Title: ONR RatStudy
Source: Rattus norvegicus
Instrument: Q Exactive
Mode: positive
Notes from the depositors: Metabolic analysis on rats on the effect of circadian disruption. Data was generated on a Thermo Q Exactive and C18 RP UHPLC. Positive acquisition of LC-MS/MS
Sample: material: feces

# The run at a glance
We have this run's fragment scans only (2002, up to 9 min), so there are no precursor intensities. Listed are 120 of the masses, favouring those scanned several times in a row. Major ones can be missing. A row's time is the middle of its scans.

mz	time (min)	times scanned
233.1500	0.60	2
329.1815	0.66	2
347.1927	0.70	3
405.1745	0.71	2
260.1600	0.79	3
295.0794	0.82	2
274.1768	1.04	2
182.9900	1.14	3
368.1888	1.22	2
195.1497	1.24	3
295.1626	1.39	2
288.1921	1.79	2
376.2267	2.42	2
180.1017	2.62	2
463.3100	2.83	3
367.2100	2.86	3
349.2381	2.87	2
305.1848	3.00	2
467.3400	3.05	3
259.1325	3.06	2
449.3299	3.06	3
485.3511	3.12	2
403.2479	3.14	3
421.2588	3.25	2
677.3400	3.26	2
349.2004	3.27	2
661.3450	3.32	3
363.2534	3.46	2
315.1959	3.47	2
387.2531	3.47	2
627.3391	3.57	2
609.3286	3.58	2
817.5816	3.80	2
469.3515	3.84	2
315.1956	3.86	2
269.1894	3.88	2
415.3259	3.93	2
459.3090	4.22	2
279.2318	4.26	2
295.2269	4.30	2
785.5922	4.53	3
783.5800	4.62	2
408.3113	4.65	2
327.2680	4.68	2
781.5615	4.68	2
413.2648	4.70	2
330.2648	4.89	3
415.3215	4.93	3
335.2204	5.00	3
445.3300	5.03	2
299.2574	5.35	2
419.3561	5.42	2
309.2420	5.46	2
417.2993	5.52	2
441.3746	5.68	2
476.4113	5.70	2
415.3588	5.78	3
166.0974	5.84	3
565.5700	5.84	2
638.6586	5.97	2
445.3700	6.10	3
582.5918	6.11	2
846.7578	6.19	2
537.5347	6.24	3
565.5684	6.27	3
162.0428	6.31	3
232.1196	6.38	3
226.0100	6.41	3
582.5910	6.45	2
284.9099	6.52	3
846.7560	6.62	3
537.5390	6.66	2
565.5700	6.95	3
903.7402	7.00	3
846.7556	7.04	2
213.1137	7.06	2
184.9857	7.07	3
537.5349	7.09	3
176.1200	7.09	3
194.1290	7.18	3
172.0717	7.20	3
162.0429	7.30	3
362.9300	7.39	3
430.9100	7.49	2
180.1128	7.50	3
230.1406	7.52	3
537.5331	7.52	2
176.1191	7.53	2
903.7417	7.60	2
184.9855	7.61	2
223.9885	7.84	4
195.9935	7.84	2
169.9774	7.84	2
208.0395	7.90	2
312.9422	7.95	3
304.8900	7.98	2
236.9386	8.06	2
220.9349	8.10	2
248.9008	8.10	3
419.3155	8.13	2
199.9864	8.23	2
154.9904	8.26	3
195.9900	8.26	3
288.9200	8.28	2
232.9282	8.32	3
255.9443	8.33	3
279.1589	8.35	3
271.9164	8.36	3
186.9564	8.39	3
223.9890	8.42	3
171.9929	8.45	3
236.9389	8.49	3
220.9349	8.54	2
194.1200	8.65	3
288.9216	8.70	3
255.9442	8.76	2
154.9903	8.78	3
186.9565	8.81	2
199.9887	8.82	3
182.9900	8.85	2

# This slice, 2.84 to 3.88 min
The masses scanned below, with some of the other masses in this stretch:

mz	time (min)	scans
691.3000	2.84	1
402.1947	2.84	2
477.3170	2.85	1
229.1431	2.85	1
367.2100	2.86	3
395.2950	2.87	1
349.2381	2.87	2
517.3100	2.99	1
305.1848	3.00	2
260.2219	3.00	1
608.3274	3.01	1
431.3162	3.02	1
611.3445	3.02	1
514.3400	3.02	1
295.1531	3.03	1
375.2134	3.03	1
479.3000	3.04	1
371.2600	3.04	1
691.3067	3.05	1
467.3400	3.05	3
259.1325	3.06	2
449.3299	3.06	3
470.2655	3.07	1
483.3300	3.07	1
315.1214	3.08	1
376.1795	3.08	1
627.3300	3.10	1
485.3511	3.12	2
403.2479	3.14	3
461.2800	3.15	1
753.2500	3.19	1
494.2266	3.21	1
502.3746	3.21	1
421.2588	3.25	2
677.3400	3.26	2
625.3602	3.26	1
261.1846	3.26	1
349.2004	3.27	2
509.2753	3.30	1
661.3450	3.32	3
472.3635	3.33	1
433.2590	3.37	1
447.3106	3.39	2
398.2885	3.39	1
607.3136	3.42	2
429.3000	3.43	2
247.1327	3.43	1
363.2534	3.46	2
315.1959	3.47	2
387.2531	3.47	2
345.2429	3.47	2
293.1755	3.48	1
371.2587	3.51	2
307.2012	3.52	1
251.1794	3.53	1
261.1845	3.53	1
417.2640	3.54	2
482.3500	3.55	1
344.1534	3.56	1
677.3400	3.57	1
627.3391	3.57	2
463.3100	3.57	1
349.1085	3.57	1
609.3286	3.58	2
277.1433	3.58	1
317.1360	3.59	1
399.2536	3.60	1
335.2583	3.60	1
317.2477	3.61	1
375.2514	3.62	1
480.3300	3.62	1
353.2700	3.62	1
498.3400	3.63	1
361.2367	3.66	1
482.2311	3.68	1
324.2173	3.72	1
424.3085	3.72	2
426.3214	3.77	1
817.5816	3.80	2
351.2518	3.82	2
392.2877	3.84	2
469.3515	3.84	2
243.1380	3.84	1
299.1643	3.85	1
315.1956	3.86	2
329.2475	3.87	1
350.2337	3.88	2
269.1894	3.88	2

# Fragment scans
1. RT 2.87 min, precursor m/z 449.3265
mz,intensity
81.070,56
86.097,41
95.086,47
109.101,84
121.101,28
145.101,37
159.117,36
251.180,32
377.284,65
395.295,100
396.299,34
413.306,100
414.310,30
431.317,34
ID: Neutral losses: H2O to 431.317, 2 H2O to 413.306, 3 H2O to 395.295. Small ions: 159.117 C12H15+, 145.101 C11H13+, 109.101 C8H13+, 95.086 C7H11+, 86.097 C5H12N+, 81.070 C6H9+. Commonly read as 86.097 (leucine or isoleucine immonium), though other structures fit. No formula scored well. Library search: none.

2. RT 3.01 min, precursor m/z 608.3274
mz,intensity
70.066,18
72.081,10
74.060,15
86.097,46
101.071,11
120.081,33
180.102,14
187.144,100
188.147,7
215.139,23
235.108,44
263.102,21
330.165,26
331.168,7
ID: C29H46N5O9+; most likely C29H45N5O9 as [M+H]+. No structure assigned.
Peaks:
  m/z 70.066 C4H8N+
  m/z 72.081 C4H10N+
  m/z 74.060 C3H8NO+
  m/z 86.097 C5H12N+
  m/z 101.071 C4H9N2O+
  m/z 120.081 C8H10N+
  m/z 180.102 C10H14NO2+
  m/z 187.144 C9H19N2O2+
  m/z 215.139 C10H19N2O3+
  m/z 235.108 C12H15N2O3+
  m/z 263.102 C13H15N2O4+
  m/z 330.165 C14H24N3O6+

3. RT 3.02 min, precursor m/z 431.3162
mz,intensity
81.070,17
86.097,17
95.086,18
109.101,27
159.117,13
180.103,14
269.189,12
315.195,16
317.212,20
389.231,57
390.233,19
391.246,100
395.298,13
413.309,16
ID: Small ions: 159.117 C12H15+, 109.101 C8H13+, 95.086 C7H11+, 86.097 C5H12N+, 81.070 C6H9+. Commonly read as 86.097 (leucine or isoleucine immonium), though other structures fit. No formula scored well. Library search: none.

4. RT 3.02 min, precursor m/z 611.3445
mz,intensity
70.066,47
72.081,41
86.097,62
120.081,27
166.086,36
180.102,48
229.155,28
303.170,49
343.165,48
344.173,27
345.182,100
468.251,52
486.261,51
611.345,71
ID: C33H47N4O7+; most likely C33H46N4O7 as [M+H]+. No structure assigned.
Peaks:
  m/z 70.066 C4H8N+
  m/z 72.081 C4H10N+
  m/z 86.097 C5H12N+
  m/z 120.081 C8H10N+
  m/z 166.086 C9H12NO2+
  m/z 180.102 C10H14NO2+
  m/z 229.155 C11H21N2O3+
  m/z 303.170 C17H23N2O3+
  m/z 343.165 C19H23N2O4+
  m/z 344.173 C19H24N2O4+•
  m/z 345.182 C19H25N2O4+
  m/z 468.251 C26H34N3O5+
  m/z 486.261 C26H36N3O6+
  m/z 611.345 precursor

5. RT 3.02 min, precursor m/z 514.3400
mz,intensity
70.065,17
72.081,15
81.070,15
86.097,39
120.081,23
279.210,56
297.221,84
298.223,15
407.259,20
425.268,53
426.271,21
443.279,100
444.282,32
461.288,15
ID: Tentative composition C27H48NO8+.
Peaks:
  m/z 81.070 C6H9+
  m/z 279.210 C21H27+
  m/z 425.268 C27H37O4+
  m/z 443.279 C27H39O5+
  m/z 461.288 C27H41O6+ (loss of 2 H2O + NH3)

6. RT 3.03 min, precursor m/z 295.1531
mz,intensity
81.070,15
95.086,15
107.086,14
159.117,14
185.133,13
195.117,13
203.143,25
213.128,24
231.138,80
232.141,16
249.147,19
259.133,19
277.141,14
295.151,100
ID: Neutral losses: 2 H2O to 259.133, CH2O2 to 249.147, CH2O2 + H2O to 231.138. Formula candidates: C16H23O5+, score 0.80; C14H22F3O3+, score 0.08. Top candidate: [M+H]+ of C16H22O5. Assuming C16H23O5+: assigned ions: 259.133 C16H19O3+, 231.138 C15H19O2+, 213.128 C15H17O+, 203.143 C14H19O+, 195.117 C15H15+, 185.133 C14H17+, 159.117 C12H15+, 107.086 C8H11+, 95.086 C7H11+, 81.070 C6H9+. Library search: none.

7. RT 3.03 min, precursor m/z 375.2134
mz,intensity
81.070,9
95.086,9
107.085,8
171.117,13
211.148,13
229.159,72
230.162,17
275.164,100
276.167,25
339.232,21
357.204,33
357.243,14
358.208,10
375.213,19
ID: Tentative composition C20H32NaO5+. A better scan would help confirm this.
Peaks:
  m/z 81.070 C6H9+
  m/z 95.086 C7H11+
  m/z 107.085 C8H11+
  m/z 171.117 C13H15+
  m/z 229.159 C16H21O+
  m/z 275.164 C17H23O3+
  m/z 357.204 C20H30NaO4+ (loss of H2O)
  m/z 375.213 precursor

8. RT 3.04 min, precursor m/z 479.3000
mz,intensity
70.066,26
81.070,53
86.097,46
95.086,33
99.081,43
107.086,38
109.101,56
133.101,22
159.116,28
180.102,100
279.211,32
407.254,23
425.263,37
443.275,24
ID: Small ions: 159.116 C12H15+, 109.101 C8H13+, 107.086 C8H11+, 95.086 C7H11+, 86.097 C5H12N+, 81.070 C6H9+, 70.066 C4H8N+. Commonly read as 86.097 (leucine or isoleucine immonium), 70.066 (proline immonium), though other structures fit. No formula scored well. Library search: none.

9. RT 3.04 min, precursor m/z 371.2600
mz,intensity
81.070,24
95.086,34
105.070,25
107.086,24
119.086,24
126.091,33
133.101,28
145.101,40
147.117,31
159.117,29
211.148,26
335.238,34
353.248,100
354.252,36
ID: Neutral losses: H2O to 353.248, 2 H2O to 335.238. Small ions: 159.117 C12H15+, 147.117 C11H15+, 145.101 C11H13+, 119.086 C9H11+, 107.086 C8H11+, 105.070 C8H9+, 95.086 C7H11+, 81.070 C6H9+. No formula scored well. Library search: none.

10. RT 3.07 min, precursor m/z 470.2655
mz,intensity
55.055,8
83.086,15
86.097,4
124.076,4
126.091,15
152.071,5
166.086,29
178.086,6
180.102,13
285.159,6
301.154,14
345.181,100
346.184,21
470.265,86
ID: Tentative composition C26H36N3O5+. May be an in-source fragment.
Peaks:
  m/z 55.055 C4H7+
  m/z 83.086 C6H11+
  m/z 126.091 C7H12NO+
  m/z 152.071 C8H10NO2+
  m/z 166.086 C9H12NO2+
  m/z 178.086 C10H12NO2+
  m/z 180.102 C10H14NO2+
  m/z 285.159 C17H21N2O2+
  m/z 301.154 C17H21N2O3+
  m/z 345.181 C19H25N2O4+
  m/z 470.265 precursor

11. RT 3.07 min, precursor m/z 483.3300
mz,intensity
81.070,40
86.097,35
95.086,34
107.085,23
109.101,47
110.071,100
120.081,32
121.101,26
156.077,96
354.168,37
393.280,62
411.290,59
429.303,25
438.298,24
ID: Small ions: 120.081 C8H10N+, 109.101 C8H13+, 107.085 C8H11+, 95.086 C7H11+, 86.097 C5H12N+, 81.070 C6H9+. Commonly read as 120.081 (phenylalanine immonium), 86.097 (leucine or isoleucine immonium), though other structures fit. No formula scored well. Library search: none.

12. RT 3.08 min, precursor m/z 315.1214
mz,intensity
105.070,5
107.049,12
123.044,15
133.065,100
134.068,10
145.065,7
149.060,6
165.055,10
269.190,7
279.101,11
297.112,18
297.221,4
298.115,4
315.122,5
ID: C18H19O5+; most likely C18H18O5 as [M+H]+. No structure assigned.
Candidates for C18H18O5 [M+H]+, with the chance of each:
  26% 5-Hydroxyenterolactone, O=C1OCC(Cc2cccc(O)c2)C1Cc1cc(O)cc(O)c1
  10% 4'-Hydroxyenterolactone, O=C1OCC(Cc2ccc(O)c(O)c2)C1Cc1cccc(O)c1
  8% 4-Hydroxyenterolactone, O=C1OCC(Cc2cccc(O)c2)C1Cc1ccc(O)c(O)c1
  4% 6'-Hydroxyenterolactone, O=C1OCC(Cc2cc(O)ccc2O)C1Cc1cccc(O)c1
  4% 6-Hydroxyenterolactone, O=C1OCC(Cc2cccc(O)c2)C1Cc1cc(O)ccc1O
  48% something else
Peaks:
  m/z 105.070 C8H9+
  m/z 107.049 C7H7O+
  m/z 123.044 C7H7O2+
  m/z 133.065 C9H9O+
  m/z 145.065 C10H9O+
  m/z 149.060 C9H9O2+
  m/z 165.055 C9H9O3+
  m/z 279.101 C18H15O3+ (loss of 2 H2O)
  m/z 297.112 C18H17O4+ (loss of H2O)
  m/z 315.122 precursor

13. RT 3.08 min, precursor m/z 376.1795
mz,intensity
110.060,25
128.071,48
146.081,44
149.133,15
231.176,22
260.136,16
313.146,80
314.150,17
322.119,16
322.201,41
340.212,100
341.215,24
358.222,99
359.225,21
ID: Small ions: 149.133 C11H17+, 146.081 C6H12NO3+. No formula scored well. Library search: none.

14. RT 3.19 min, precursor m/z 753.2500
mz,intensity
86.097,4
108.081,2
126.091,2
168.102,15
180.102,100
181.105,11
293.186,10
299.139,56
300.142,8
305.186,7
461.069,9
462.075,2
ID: Level 4: C29H44N4O17S | [M+H]+.
Peaks:
  m/z 168.102 C9H14NO2+
  m/z 180.102 C10H14NO2+
  m/z 293.186 C16H25N2O3+
  m/z 305.186 C17H25N2O3+

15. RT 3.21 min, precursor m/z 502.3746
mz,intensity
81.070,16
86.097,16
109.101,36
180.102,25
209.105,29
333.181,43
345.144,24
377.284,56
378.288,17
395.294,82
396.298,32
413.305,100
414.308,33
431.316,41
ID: Ion formula C27H52NO7+; adduct and structure open.
Peaks:
  m/z 81.070 C6H9+
  m/z 109.101 C8H13+
  m/z 180.102 C10H14NO2+
  m/z 209.105 C11H15NO3+•
  m/z 413.305 C27H41O3+
  m/z 431.316 C27H43O4+

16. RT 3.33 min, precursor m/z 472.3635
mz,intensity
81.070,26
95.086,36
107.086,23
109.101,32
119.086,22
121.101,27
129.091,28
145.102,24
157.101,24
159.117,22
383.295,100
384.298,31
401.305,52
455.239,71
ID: C26H50NO6+; most likely C26H46O6 as [M+NH4]+. No structure assigned.
Peaks:
  m/z 81.070 C6H9+
  m/z 95.086 C7H11+
  m/z 107.086 C8H11+
  m/z 109.101 C8H13+
  m/z 119.086 C9H11+
  m/z 129.091 C7H13O2+
  m/z 145.102 C11H13+
  m/z 157.101 C12H13+
  m/z 159.117 C12H15+
  m/z 383.295 C26H39O2+
  m/z 401.305 C26H41O3+

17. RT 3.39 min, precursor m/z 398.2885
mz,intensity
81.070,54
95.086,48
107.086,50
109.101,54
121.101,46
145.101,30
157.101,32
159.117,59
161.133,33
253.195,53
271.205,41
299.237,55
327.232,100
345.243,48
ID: C22H40NO5+; most likely C22H36O5 as [M+NH4]+. No structure assigned.
Candidates for C22H36O5 [M+NH4]+, with the chance of each:
  11% Dinorhyocholic acid, CC(C(=O)O)C1CCC2C3C(O)C(O)C4CC(O)CCC4(C)C3CCC12C
  7% Dinoravicholic acid, CC(C(=O)O)C1C(O)CC2C3C(O)CC4CC(O)CCC4(C)C3CCC21C
  4% CC(C(=O)O)C1CCC2C3CCC4CC(O)(O)CCC4(C)C3CC(O)C12C
  78% something else
Peaks:
  m/z 81.070 C6H9+
  m/z 95.086 C7H11+
  m/z 107.086 C8H11+
  m/z 109.101 C8H13+
  m/z 145.101 C11H13+
  m/z 157.101 C12H13+
  m/z 159.117 C12H15+
  m/z 161.133 C12H17+
  m/z 253.195 C19H25+
  m/z 271.205 C19H27O+
  m/z 299.237 C21H31O+
  m/z 327.232 C22H31O2+
  m/z 345.243 C22H33O3+ (loss of 2 H2O + NH3)

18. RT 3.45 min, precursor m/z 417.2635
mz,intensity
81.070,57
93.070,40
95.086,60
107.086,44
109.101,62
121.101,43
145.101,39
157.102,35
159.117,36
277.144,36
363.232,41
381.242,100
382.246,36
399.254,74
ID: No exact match. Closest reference: Gitoxigenin, CC12CCC(O)CC1CCC1C2CCC2(C)C(C3=CC(=O)OC3)C(O)CC12O ([M+H-H2O]+ 373.2373), shifted by +44.0262 (+C2H4O). Ion formula C25H37O5+. The formula is firmer than the structure.
Peaks:
  m/z 81.070 C6H9+
  m/z 93.070 C7H9+
  m/z 95.086 C7H11+
  m/z 107.086 C8H11+
  m/z 109.101 C8H13+
  m/z 145.101 C11H13+
  m/z 157.102 C12H13+
  m/z 159.117 C12H15+
  m/z 363.232 C25H31O2+ (loss of 3 H2O)
  m/z 381.242 C25H33O3+ (loss of 2 H2O)
  m/z 399.254 C25H35O4+ (loss of H2O)

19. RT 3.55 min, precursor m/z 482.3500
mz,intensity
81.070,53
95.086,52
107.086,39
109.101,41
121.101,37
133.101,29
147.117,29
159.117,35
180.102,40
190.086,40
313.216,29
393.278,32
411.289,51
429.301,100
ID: Precursor ion composition C27H48NO6+; no structure assigned.
Peaks:
  m/z 81.070 C6H9+
  m/z 95.086 C7H11+
  m/z 107.086 C8H11+
  m/z 109.101 C8H13+
  m/z 147.117 C11H15+
  m/z 159.117 C12H15+
  m/z 180.102 C10H14NO2+
  m/z 190.086 C11H12NO2+
  m/z 393.278 C27H37O2+
  m/z 411.289 C27H39O3+
  m/z 429.301 C27H41O4+ (loss of 2 H2O + NH3)

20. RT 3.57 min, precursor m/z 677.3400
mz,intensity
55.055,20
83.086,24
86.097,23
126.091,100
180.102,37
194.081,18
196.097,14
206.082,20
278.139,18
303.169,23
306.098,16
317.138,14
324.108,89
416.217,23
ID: Small ions: 86.097 C5H12N+, 83.086 C6H11+, 55.055 C4H7+. Commonly read as 86.097 (leucine or isoleucine immonium), though other structures fit. No formula scored well. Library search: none.

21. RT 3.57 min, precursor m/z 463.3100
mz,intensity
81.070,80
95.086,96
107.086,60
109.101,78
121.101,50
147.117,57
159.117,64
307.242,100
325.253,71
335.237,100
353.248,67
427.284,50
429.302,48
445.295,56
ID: Small ions: 159.117 C12H15+, 147.117 C11H15+, 109.101 C8H13+, 107.086 C8H11+, 95.086 C7H11+, 81.070 C6H9+. No formula scored well. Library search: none.

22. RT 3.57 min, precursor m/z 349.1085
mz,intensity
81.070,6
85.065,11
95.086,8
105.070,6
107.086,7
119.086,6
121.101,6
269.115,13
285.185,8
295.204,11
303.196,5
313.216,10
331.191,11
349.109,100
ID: C16H22NaO5S+; most likely C16H22O5S as [M+Na]+. No structure assigned. A better scan would help confirm this.
Peaks:
  m/z 81.070 C6H9+
  m/z 85.065 C5H9O+
  m/z 95.086 C7H11+
  m/z 105.070 C8H9+
  m/z 107.086 C8H11+
  m/z 119.086 C9H11+
  m/z 269.115 C15H18NaO3+ (loss of CH4O2S)
  m/z 349.109 precursor

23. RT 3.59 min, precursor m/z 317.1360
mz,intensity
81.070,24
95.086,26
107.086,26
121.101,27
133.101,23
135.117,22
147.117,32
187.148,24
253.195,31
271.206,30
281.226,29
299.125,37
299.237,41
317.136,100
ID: C16H22NaO5+; most likely C16H22O5 as [M+Na]+. No structure assigned.
Peaks:
  m/z 81.070 C6H9+
  m/z 95.086 C7H11+
  m/z 107.086 C8H11+
  m/z 135.117 C10H15+
  m/z 147.117 C11H15+
  m/z 187.148 C14H19+
  m/z 299.125 C16H20NaO4+ (loss of H2O)
  m/z 317.136 precursor

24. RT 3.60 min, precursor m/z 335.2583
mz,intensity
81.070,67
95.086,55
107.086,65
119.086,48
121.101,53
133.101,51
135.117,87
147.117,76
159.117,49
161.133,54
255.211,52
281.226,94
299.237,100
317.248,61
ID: Tentatively 11-Keto-pregnanediol, CC(O)C1CCC2C3CCC4CC(O)CCC4(C)C3C(=O)CC12C or a related isomer (C21H34O3, [M+H]+).
Candidates for C21H34O3 [M+H]+, with the chance of each:
  11% 11-Keto-pregnanediol, CC(O)C1CCC2C3CCC4CC(O)CCC4(C)C3C(=O)CC12C
  89% something else
Peaks:
  m/z 81.070 C6H9+
  m/z 95.086 C7H11+
  m/z 107.086 C8H11+
  m/z 119.086 C9H11+
  m/z 135.117 C10H15+
  m/z 147.117 C11H15+
  m/z 159.117 C12H15+
  m/z 161.133 C12H17+
  m/z 255.211 C19H27+
  m/z 281.226 C21H29+ (loss of 3 H2O)
  m/z 299.237 C21H31O+ (loss of 2 H2O)
  m/z 317.248 C21H33O2+ (loss of H2O)

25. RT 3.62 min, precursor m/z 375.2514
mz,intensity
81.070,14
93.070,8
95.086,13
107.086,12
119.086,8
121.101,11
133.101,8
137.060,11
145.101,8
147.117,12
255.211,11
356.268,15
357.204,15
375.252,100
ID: Tentative composition C23H35O4+. A better scan would help confirm this.
Peaks:
  m/z 81.070 C6H9+
  m/z 93.070 C7H9+
  m/z 95.086 C7H11+
  m/z 107.086 C8H11+
  m/z 119.086 C9H11+
  m/z 137.060 C8H9O2+
  m/z 145.101 C11H13+
  m/z 147.117 C11H15+
  m/z 255.211 C19H27+
  m/z 375.252 precursor

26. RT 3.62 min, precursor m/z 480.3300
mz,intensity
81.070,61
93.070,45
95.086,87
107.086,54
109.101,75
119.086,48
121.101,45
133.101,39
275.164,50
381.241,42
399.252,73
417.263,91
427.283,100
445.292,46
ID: Tentative composition C27H46NO6+. A better scan would help confirm this.
Peaks:
  m/z 81.070 C6H9+
  m/z 93.070 C7H9+
  m/z 95.086 C7H11+
  m/z 107.086 C8H11+
  m/z 109.101 C8H13+
  m/z 119.086 C9H11+
  m/z 275.164 C17H23O3+
  m/z 381.241 C25H33O3+
  m/z 399.252 C25H35O4+
  m/z 417.263 C25H37O5+
  m/z 427.283 C27H39O4+ (loss of 2 H2O + NH3)

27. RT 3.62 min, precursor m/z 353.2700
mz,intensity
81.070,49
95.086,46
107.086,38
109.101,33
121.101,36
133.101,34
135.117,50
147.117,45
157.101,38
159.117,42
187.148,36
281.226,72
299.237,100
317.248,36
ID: C21H37O4+; most likely C21H36O4 as [M+H]+. No structure assigned.
Peaks:
  m/z 81.070 C6H9+
  m/z 95.086 C7H11+
  m/z 107.086 C8H11+
  m/z 109.101 C8H13+
  m/z 135.117 C10H15+
  m/z 147.117 C11H15+
  m/z 157.101 C12H13+
  m/z 159.117 C12H15+
  m/z 187.148 C14H19+
  m/z 281.226 C21H29+
  m/z 299.237 C21H31O+ (loss of 3 H2O)
  m/z 317.248 C21H33O2+ (loss of 2 H2O)

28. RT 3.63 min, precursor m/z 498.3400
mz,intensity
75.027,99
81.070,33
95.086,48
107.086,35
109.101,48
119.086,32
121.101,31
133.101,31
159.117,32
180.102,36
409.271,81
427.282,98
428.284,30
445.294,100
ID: Small ions: 159.117 C12H15+, 119.086 C9H11+, 109.101 C8H13+, 107.086 C8H11+, 95.086 C7H11+, 81.070 C6H9+. No formula scored well. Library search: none.

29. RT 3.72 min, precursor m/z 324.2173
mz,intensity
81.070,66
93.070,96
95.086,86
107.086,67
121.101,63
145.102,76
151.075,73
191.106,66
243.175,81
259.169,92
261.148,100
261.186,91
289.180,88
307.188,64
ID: Ion formula C18H30NO4+; adduct and structure open.
Peaks:
  m/z 81.070 C6H9+
  m/z 93.070 C7H9+
  m/z 95.086 C7H11+
  m/z 107.086 C8H11+
  m/z 145.102 C11H13+
  m/z 151.075 C9H11O2+
  m/z 191.106 C12H15O2+
  m/z 243.175 C17H23O+
  m/z 259.169 C17H23O2+
  m/z 261.148 C16H21O3+
  m/z 261.186 C17H25O2+ (loss of CH5NO2)
  m/z 289.180 C18H25O3+ (loss of H2O + NH3)

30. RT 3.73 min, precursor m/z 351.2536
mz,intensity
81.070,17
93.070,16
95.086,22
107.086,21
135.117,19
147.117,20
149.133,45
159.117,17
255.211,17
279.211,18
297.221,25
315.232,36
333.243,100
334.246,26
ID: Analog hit: Alfaxalone | CC(=O)C1CCC2C3CCC4CC(O)CCC4(C)C3C(=O)CC12C | [M+H]+ | delta +18.0106 | +H2O. Ion formula C21H35O4+. The link is tentative.
Peaks:
  m/z 81.070 C6H9+
  m/z 93.070 C7H9+
  m/z 95.086 C7H11+
  m/z 107.086 C8H11+
  m/z 135.117 C10H15+
  m/z 147.117 C11H15+
  m/z 149.133 C11H17+
  m/z 159.117 C12H15+
  m/z 255.211 C19H27+
  m/z 279.211 C21H27+
  m/z 297.221 C21H29O+ (loss of 3 H2O)
  m/z 315.232 C21H31O2+ (loss of 2 H2O)
  m/z 333.243 C21H33O3+ (loss of H2O)

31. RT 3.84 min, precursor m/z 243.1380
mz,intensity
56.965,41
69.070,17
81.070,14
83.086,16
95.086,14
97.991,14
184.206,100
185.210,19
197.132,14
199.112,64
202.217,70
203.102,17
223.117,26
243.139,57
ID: Tentative composition C16H19O2+. Some main peaks are unassigned, so the spectrum may be mixed.

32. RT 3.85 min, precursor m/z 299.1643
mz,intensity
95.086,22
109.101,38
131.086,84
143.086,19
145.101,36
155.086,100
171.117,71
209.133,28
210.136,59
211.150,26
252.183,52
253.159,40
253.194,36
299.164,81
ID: Ion formula C19H23O3+; adduct and structure open. A better scan would help confirm this.
Peaks:
  m/z 95.086 C7H11+
  m/z 109.101 C8H13+
  m/z 131.086 C10H11+
  m/z 143.086 C11H11+
  m/z 145.101 C11H13+
  m/z 155.086 C12H11+
  m/z 171.117 C13H15+
  m/z 209.133 C16H17+ (loss of C3H6O3)
  m/z 253.159 C18H21O+ (loss of CH2O2)
  m/z 299.164 precursor

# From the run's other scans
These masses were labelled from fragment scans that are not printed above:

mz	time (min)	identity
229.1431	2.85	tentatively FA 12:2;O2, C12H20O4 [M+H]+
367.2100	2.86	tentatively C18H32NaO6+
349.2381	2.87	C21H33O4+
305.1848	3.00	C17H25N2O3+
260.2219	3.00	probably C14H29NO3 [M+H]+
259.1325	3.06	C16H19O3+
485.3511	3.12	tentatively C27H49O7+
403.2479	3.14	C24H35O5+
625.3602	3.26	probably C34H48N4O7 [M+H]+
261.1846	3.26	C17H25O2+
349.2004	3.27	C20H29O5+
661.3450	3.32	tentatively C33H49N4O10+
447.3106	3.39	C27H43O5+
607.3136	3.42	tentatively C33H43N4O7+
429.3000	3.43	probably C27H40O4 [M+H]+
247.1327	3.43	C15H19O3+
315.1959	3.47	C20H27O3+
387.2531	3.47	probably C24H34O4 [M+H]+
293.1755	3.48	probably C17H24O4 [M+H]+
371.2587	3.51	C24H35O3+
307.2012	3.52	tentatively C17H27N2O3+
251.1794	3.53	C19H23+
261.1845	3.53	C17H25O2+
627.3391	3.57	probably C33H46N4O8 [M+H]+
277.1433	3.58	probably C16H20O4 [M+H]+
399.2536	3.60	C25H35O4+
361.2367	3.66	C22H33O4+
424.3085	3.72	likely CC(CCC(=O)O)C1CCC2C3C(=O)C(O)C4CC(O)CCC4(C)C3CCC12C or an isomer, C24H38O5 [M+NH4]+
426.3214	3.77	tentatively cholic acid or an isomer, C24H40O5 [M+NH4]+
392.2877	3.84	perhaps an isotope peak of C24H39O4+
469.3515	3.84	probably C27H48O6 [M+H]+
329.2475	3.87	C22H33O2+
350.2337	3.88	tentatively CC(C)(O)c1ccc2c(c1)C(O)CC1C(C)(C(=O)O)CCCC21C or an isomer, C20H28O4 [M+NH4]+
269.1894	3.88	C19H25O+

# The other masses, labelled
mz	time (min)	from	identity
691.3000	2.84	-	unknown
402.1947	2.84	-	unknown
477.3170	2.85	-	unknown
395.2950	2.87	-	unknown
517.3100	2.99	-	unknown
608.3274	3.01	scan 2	probably C29H45N5O9 [M+H]+
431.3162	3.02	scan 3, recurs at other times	unknown (perhaps background, or a peak's tail)
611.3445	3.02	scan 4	probably C33H46N4O7 [M+H]+
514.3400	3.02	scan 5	tentatively C27H48NO8+
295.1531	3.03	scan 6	unknown
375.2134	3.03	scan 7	tentatively C20H32NaO5+
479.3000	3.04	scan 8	unknown
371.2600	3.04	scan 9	unknown
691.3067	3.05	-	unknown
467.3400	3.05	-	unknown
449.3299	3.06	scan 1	unknown
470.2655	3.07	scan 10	tentatively C26H36N3O5+
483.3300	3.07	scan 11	unknown
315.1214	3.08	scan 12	probably C18H18O5 [M+H]+
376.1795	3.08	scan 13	unknown
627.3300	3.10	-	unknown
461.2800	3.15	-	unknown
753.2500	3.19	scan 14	probably C29H44N4O17S [M+H]+
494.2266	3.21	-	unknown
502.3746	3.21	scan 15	C27H52NO7+
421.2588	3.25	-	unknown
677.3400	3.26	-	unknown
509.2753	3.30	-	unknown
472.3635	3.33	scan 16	probably C26H46O6 [M+NH4]+
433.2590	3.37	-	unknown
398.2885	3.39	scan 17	probably C22H36O5 [M+NH4]+
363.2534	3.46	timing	probably [M+H-H2O]+ of the molecule that gives 398.2885 (C22H36O5)
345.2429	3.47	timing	probably [M+H-2H2O]+ of the molecule that gives 398.2885 (C22H36O5)
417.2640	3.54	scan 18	C25H37O5+
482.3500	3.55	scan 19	C27H48NO6+
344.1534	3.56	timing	probably [M+NH4]+ of the molecule that gives 349.1085 (C16H22O5S)
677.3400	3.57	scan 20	unknown
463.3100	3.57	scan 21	unknown
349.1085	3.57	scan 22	probably C16H22O5S [M+Na]+
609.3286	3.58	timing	probably [M+H-H2O]+ of the molecule that gives 627.3391 (C33H46N4O8)
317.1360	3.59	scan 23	probably C16H22O5 [M+Na]+
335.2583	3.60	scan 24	tentatively 11-Keto-pregnanediol or an isomer, C21H34O3 [M+H]+
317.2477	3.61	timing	probably [M+H-H2O]+ of the molecule that gives 335.2583 (tentatively 11-Keto-pregnanediol or an isomer)
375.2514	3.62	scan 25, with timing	tentatively C23H35O4+, though it may just be [M+Na]+ of the molecule that gives 353.2700 (C21H36O4)
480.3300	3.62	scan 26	tentatively C27H46NO6+
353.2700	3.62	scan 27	probably C21H36O4 [M+H]+
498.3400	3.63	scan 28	unknown
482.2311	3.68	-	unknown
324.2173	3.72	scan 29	C18H30NO4+
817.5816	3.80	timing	probably [2M+H]+ of the molecule that gives 426.3214 (tentatively cholic acid or an isomer)
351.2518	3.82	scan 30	C21H35O4+
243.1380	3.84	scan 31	tentatively C16H19O2+ (the spectrum may be mixed)
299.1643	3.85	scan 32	probably C19H23O3+
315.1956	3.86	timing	probably [M+H-H2O]+ of the molecule that gives 350.2337 (C20H28O4)

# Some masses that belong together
- At 3.39 min, 3 masses probably come from one molecule, C22H36O5: 398.2885 [M+NH4]+, 363.2534 [M+H-H2O]+ and 345.2429 [M+H-2H2O]+.
- At 3.57 min, 2 masses probably come from one molecule, C33H46N4O8: 627.3391 [M+H]+ and 609.3286 [M+H-H2O]+.
- At 3.57 min, 2 masses probably come from one molecule, C16H22O5S: 349.1085 [M+Na]+ and 344.1534 [M+NH4]+.
- At 3.60 min, 2 masses probably come from one molecule, tentatively 11-Keto-pregnanediol or an isomer (C21H34O3): 335.2583 [M+H]+ and 317.2477 [M+H-H2O]+.
- At 3.77 min, 2 masses probably come from one molecule, tentatively cholic acid or an isomer (C24H40O5): 426.3214 [M+NH4]+ and 817.5816 [2M+H]+.
- At 3.88 min, 2 masses probably come from one molecule, tentatively CC(C)(O)c1ccc2c(c1)C(O)CC1C(C)(C(=O)O)CCCC21C or an isomer (C20H28O4): 350.2337 [M+NH4]+ and 315.1956 [M+H-H2O]+.